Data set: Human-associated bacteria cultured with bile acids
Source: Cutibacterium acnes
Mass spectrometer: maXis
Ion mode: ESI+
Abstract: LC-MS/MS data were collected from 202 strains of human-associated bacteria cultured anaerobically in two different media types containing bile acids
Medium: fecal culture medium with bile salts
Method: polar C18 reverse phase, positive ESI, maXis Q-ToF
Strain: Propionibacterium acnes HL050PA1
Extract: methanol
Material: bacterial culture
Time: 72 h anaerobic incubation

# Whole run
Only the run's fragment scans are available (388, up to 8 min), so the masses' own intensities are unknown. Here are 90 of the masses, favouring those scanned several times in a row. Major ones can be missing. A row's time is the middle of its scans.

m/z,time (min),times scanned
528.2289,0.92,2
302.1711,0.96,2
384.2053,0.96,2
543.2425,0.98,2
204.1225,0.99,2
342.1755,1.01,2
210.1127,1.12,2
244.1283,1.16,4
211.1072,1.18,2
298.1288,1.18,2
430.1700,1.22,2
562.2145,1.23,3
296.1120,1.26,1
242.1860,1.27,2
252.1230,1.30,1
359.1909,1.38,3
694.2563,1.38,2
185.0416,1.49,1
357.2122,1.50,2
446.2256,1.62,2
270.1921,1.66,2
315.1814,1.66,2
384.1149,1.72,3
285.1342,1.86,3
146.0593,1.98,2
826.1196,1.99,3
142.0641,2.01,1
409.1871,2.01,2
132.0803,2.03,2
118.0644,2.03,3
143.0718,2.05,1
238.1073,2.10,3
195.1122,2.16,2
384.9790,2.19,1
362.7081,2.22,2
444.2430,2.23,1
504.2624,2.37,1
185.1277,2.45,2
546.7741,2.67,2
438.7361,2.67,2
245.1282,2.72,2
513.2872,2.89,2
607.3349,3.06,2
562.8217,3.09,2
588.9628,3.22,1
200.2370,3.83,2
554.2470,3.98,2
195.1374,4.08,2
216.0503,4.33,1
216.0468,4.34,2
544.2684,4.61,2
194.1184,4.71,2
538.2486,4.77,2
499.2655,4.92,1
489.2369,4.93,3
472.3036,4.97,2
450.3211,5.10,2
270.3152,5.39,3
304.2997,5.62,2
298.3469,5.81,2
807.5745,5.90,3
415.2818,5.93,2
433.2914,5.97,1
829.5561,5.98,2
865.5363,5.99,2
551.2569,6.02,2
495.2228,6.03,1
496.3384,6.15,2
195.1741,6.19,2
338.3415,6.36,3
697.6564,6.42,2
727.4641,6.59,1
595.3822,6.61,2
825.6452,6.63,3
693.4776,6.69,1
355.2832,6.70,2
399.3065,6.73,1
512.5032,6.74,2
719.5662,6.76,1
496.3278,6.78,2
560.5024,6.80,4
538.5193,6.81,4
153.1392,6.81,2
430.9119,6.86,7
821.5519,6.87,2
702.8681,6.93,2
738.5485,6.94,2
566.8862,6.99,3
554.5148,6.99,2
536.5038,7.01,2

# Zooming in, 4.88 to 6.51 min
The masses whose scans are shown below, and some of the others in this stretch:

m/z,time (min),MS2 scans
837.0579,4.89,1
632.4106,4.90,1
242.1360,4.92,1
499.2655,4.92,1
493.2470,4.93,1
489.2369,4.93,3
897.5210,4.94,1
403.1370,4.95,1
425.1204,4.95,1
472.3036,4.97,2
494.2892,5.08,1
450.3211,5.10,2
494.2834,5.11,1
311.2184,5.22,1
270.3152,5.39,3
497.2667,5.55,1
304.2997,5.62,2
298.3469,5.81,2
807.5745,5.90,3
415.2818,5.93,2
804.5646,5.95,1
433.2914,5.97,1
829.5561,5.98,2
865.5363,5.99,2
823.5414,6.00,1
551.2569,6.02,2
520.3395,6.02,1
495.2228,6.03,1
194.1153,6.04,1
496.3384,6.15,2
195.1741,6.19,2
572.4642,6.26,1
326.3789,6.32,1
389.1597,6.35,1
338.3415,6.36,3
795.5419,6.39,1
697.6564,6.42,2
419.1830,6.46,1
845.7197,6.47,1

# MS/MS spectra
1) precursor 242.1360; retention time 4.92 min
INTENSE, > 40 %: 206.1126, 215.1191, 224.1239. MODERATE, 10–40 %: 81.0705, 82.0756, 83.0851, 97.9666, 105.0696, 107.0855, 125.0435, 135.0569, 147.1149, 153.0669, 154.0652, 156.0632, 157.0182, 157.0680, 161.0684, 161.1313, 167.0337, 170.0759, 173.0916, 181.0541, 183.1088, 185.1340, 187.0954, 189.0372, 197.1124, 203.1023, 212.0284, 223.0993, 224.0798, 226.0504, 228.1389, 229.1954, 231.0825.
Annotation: Losses from the precursor: H2O to 224.1239. By mass alone: 83.0851 C6H11+.

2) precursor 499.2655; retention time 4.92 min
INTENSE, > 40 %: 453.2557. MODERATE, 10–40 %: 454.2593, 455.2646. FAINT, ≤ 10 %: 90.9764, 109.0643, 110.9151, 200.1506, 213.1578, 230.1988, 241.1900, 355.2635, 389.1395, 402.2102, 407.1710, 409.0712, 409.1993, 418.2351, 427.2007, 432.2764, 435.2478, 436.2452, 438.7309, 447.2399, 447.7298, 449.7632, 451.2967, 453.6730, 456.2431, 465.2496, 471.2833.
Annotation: Ion formula probably C27H40NaO7+. This scan alone may not settle the call.

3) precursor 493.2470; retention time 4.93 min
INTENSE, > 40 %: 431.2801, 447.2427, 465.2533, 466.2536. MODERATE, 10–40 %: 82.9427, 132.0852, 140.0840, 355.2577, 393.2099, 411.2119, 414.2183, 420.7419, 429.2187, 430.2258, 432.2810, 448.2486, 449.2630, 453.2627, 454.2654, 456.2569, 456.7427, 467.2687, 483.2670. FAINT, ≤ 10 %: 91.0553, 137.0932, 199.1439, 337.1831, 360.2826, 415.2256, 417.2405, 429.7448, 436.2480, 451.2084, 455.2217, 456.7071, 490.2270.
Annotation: Ion formula probably C27H33N4O5+. This scan alone may not settle the call. Some main peaks are unassigned, so the spectrum may be mixed.

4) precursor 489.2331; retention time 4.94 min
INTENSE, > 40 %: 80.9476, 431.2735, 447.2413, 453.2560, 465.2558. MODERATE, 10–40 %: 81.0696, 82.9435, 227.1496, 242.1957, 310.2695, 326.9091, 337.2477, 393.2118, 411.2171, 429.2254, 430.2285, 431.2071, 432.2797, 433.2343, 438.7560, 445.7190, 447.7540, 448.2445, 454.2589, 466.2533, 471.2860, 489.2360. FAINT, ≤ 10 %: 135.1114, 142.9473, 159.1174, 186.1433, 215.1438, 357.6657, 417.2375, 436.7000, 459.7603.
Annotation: Losses from the precursor: HCl to 453.2560. By mass alone: 135.1114 C5H15N2O2+, 81.0696 C6H9+.

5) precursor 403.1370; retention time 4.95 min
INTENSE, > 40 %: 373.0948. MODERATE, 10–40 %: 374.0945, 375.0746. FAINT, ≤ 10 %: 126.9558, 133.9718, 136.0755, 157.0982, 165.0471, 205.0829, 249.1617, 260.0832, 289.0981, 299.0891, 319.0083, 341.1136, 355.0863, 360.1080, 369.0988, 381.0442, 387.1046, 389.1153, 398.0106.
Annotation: Ion formula C21H23O8+; adduct and structure open. This scan alone may not settle the call.

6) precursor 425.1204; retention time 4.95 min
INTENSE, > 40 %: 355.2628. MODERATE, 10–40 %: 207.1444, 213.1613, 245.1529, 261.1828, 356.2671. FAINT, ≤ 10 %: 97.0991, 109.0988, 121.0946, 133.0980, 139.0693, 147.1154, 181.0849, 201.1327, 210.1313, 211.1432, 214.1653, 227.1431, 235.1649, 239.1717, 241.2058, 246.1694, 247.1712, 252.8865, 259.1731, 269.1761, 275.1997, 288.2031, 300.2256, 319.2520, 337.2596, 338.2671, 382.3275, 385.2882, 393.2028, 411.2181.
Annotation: Ion formula probably C21H22NaO8+. This scan alone may not settle the call. Some main peaks are unassigned, so the spectrum may be mixed.

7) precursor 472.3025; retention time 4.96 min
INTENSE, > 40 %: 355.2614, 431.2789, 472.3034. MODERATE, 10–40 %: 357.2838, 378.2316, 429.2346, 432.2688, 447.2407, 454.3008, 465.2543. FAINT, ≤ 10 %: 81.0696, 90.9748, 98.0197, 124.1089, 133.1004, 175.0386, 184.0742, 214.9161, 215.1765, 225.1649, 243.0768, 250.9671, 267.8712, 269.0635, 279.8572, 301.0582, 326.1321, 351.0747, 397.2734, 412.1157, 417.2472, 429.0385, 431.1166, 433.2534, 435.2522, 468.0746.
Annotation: Likely glycodeoxycholic acid, CC(CCC(=O)NCC(=O)O)C1CCC2C3CCC4CC(O)CCC4(C)C3CC(O)C12C or a close isomer (C26H43NO5, [M+Na]+). This scan alone may not settle the call. Estimated probability 0.79.
Candidates for C26H43NO5 [M+Na]+, with the chance of each: glycodeoxycholic acid, CC(CCC(=O)NCC(=O)O)C1CCC2C3CCC4CC(O)CCC4(C)C3CC(O)C12C 28%; Glycohyodeoxycholic acid, CC(CCC(=O)NCC(=O)O)C1CCC2C3CC(O)C4CC(O)CCC4(C)C3CCC12C 4%; CC(CCC(=O)O)C1CCC2C3CCC4CC(OC(=O)CN)CCC4(C)C3CC(O)C12C 4%; something else 64%
Peak assignments: 81.0696 = C6H9+; 124.1089 = C6H15NNa+; 133.1004 = C10H13+; 175.0386 = C10H7O3+; 397.2734 = C26H37O3+; 431.2789 = C26H39O5+; 432.2688 = C23H39NNaO5+ (loss of C3H4); 472.3034 = precursor

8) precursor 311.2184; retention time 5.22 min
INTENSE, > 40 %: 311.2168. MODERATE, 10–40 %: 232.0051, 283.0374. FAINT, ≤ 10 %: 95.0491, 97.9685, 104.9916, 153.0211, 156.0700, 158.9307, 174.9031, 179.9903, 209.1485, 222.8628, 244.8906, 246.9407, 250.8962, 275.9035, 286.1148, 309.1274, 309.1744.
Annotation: Ion formula probably C16H32NaO4+. This ion alone may not settle the call.

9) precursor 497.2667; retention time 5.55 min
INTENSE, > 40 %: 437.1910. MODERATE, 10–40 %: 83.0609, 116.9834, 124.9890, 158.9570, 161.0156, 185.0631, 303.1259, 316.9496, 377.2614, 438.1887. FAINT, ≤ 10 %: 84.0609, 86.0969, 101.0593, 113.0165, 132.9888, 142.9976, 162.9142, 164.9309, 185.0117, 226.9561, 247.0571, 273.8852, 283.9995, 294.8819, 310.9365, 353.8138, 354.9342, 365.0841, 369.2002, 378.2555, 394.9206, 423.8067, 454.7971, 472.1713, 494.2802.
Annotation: By mass alone: 142.9976 C5H3O5+, 86.0969 C5H12N+, 83.0609 C4H7N2+.

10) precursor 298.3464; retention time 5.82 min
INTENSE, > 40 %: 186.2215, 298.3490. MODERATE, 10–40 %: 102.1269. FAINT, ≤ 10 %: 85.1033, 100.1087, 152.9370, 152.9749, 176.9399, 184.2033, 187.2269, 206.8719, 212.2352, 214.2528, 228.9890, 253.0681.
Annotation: Formula candidates: C20H44N+ 0.67. Under C20H44N+: peaks explained: 214.2528 C14H32N+, 186.2215 C12H28N+, 102.1269 C6H16N+.

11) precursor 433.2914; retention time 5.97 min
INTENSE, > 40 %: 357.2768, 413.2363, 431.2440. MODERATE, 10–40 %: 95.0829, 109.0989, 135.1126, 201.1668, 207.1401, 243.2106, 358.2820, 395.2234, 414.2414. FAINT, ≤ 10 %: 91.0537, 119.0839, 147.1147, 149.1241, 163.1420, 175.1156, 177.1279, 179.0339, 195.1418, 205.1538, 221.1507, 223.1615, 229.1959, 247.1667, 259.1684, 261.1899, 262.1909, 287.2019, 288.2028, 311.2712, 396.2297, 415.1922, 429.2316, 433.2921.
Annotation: Ion formula probably C24H42NaO5+. This ion alone may not settle the call. Some main peaks are unassigned, so the spectrum may be mixed.

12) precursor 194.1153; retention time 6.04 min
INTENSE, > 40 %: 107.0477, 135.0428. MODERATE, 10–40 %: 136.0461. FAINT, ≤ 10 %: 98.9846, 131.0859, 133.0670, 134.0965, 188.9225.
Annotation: Not annotated.

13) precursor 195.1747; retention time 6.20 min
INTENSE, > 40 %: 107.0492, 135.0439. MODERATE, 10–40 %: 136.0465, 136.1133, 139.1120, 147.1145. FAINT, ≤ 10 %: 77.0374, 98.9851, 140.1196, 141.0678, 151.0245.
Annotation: Likely formula C13H22O ([M+H]+, ion C13H23O+). Some main peaks are unassigned, so the spectrum may be mixed.

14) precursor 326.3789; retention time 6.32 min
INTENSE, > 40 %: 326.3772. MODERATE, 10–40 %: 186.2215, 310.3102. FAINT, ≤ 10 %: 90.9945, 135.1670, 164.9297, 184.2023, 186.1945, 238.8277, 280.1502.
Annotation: [M]+ of C22H48N; a weak lead is Didecyl-dimethylammonium, CCCCCCCCCC[N+](C)(C)CCCCCCCCCC or something close to it.

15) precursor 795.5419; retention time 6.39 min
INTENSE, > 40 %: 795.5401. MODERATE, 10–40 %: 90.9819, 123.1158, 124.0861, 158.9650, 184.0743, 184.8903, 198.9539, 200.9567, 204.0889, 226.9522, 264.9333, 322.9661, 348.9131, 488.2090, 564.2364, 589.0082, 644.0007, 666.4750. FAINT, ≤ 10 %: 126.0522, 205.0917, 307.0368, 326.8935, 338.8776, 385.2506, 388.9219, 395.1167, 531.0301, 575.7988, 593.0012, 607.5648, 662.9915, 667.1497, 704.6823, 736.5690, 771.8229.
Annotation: By mass alone: 124.0861 C6H10N3+, 123.1158 C9H15+.

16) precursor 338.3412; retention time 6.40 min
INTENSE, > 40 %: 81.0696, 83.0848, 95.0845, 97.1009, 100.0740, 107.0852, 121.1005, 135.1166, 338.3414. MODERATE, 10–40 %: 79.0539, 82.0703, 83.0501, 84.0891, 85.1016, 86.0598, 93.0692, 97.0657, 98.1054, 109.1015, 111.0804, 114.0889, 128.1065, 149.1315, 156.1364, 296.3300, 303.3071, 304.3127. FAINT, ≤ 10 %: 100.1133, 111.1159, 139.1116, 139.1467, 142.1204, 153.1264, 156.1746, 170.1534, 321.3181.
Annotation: Likely formula C22H43NO ([M+H]+, ion C22H44NO+). Estimated probability 0.94. Likely class: Fatty Acyls.
Peak assignments: 79.0539 = C6H7+; 81.0696 = C6H9+; 83.0848 = C6H11+; 85.1016 = C6H13+; 86.0598 = C4H8NO+; 93.0692 = C7H9+; 95.0845 = C7H11+; 97.1009 = C7H13+; 107.0852 = C8H11+; 109.1015 = C8H13+; 111.0804 = C7H11O+; 111.1159 = C8H15+; 121.1005 = C9H13+; 128.1065 = C7H14NO+; 135.1166 = C10H15+; 139.1116 = C9H15O+; 139.1467 = C10H19+; 149.1315 = C11H17+; 153.1264 = C10H17O+; 156.1746 = C10H22N+; 170.1534 = C10H20NO+; 296.3300 = C20H42N+ (loss of C2H2O); 338.3414 = precursor

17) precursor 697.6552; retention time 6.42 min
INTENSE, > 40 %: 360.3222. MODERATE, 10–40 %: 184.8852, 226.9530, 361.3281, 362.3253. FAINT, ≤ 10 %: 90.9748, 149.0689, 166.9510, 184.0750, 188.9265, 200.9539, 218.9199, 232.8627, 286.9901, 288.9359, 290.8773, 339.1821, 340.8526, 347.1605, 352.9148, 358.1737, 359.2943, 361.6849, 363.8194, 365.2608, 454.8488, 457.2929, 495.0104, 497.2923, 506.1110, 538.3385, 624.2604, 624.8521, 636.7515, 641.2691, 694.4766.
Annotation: Elutes with scan 16, and together they fit one molecule, C22H43NO, as [M+H]+ there and [2M+Na]+ here. That would make the ion C44H86N2NaO2+.
Peak assignments: 149.0689 = C6H10N2NaO+; 359.2943 = C24H39O2+; 360.3222 = C22H43NNaO+

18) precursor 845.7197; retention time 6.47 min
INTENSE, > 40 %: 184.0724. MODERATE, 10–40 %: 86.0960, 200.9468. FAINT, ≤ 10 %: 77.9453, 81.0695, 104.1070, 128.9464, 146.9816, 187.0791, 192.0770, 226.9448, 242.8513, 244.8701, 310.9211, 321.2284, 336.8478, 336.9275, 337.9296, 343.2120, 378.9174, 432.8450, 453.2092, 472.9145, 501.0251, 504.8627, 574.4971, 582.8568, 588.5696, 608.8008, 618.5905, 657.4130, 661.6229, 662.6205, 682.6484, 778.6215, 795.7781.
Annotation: By mass alone: 86.0960 C5H12N+, 81.0695 C6H9+.

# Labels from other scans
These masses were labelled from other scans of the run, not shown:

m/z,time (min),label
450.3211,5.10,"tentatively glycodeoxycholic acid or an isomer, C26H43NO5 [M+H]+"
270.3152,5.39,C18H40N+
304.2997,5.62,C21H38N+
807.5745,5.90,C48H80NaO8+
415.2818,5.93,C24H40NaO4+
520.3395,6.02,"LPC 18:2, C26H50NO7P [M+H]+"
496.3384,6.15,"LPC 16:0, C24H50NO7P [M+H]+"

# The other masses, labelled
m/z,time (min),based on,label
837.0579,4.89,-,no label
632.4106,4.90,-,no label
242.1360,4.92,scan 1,no label
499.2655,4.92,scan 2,tentatively C27H40NaO7+
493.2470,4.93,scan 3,tentatively C27H33N4O5+ (the spectrum may be mixed)
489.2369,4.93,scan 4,no label
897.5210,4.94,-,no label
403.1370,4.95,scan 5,probably C21H23O8+
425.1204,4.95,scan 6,tentatively C21H22NaO8+ (the spectrum may be mixed)
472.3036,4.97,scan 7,"likely glycodeoxycholic acid or an isomer, C26H43NO5 [M+Na]+"
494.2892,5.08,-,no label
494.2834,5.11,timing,probably [M+2Na-H]+ of the molecule that gives 450.3211 (tentatively glycodeoxycholic acid or an isomer)
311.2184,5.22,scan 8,tentatively C16H32NaO4+
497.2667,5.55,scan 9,no label
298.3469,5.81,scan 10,no label
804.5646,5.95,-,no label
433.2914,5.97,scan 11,tentatively C24H42NaO5+ (the spectrum may be mixed)
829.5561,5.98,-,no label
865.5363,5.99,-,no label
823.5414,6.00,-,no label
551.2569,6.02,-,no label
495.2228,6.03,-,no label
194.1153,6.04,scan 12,no label
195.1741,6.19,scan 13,probably C13H22O [M+H]+ (the spectrum may be mixed)
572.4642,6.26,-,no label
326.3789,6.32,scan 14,"tentatively Didecyl-dimethylammonium or an isomer, C22H48N [M]+, usually a lab contaminant"
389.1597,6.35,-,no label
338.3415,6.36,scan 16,probably C22H43NO [M+H]+
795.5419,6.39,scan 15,no label
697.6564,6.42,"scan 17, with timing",probably [2M+Na]+ of the molecule that gives 338.3415 (C22H43NO)
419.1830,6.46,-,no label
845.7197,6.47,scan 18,no label

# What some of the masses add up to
- At 5.10 min, 2 masses probably come from one molecule, tentatively glycodeoxycholic acid or an isomer (C26H43NO5): 450.3211 [M+H]+ and 494.2834 [M+2Na-H]+.
- At 6.36 min, 2 masses probably come from one molecule, C22H43NO: 338.3415 [M+H]+ and 697.6564 [2M+Na]+.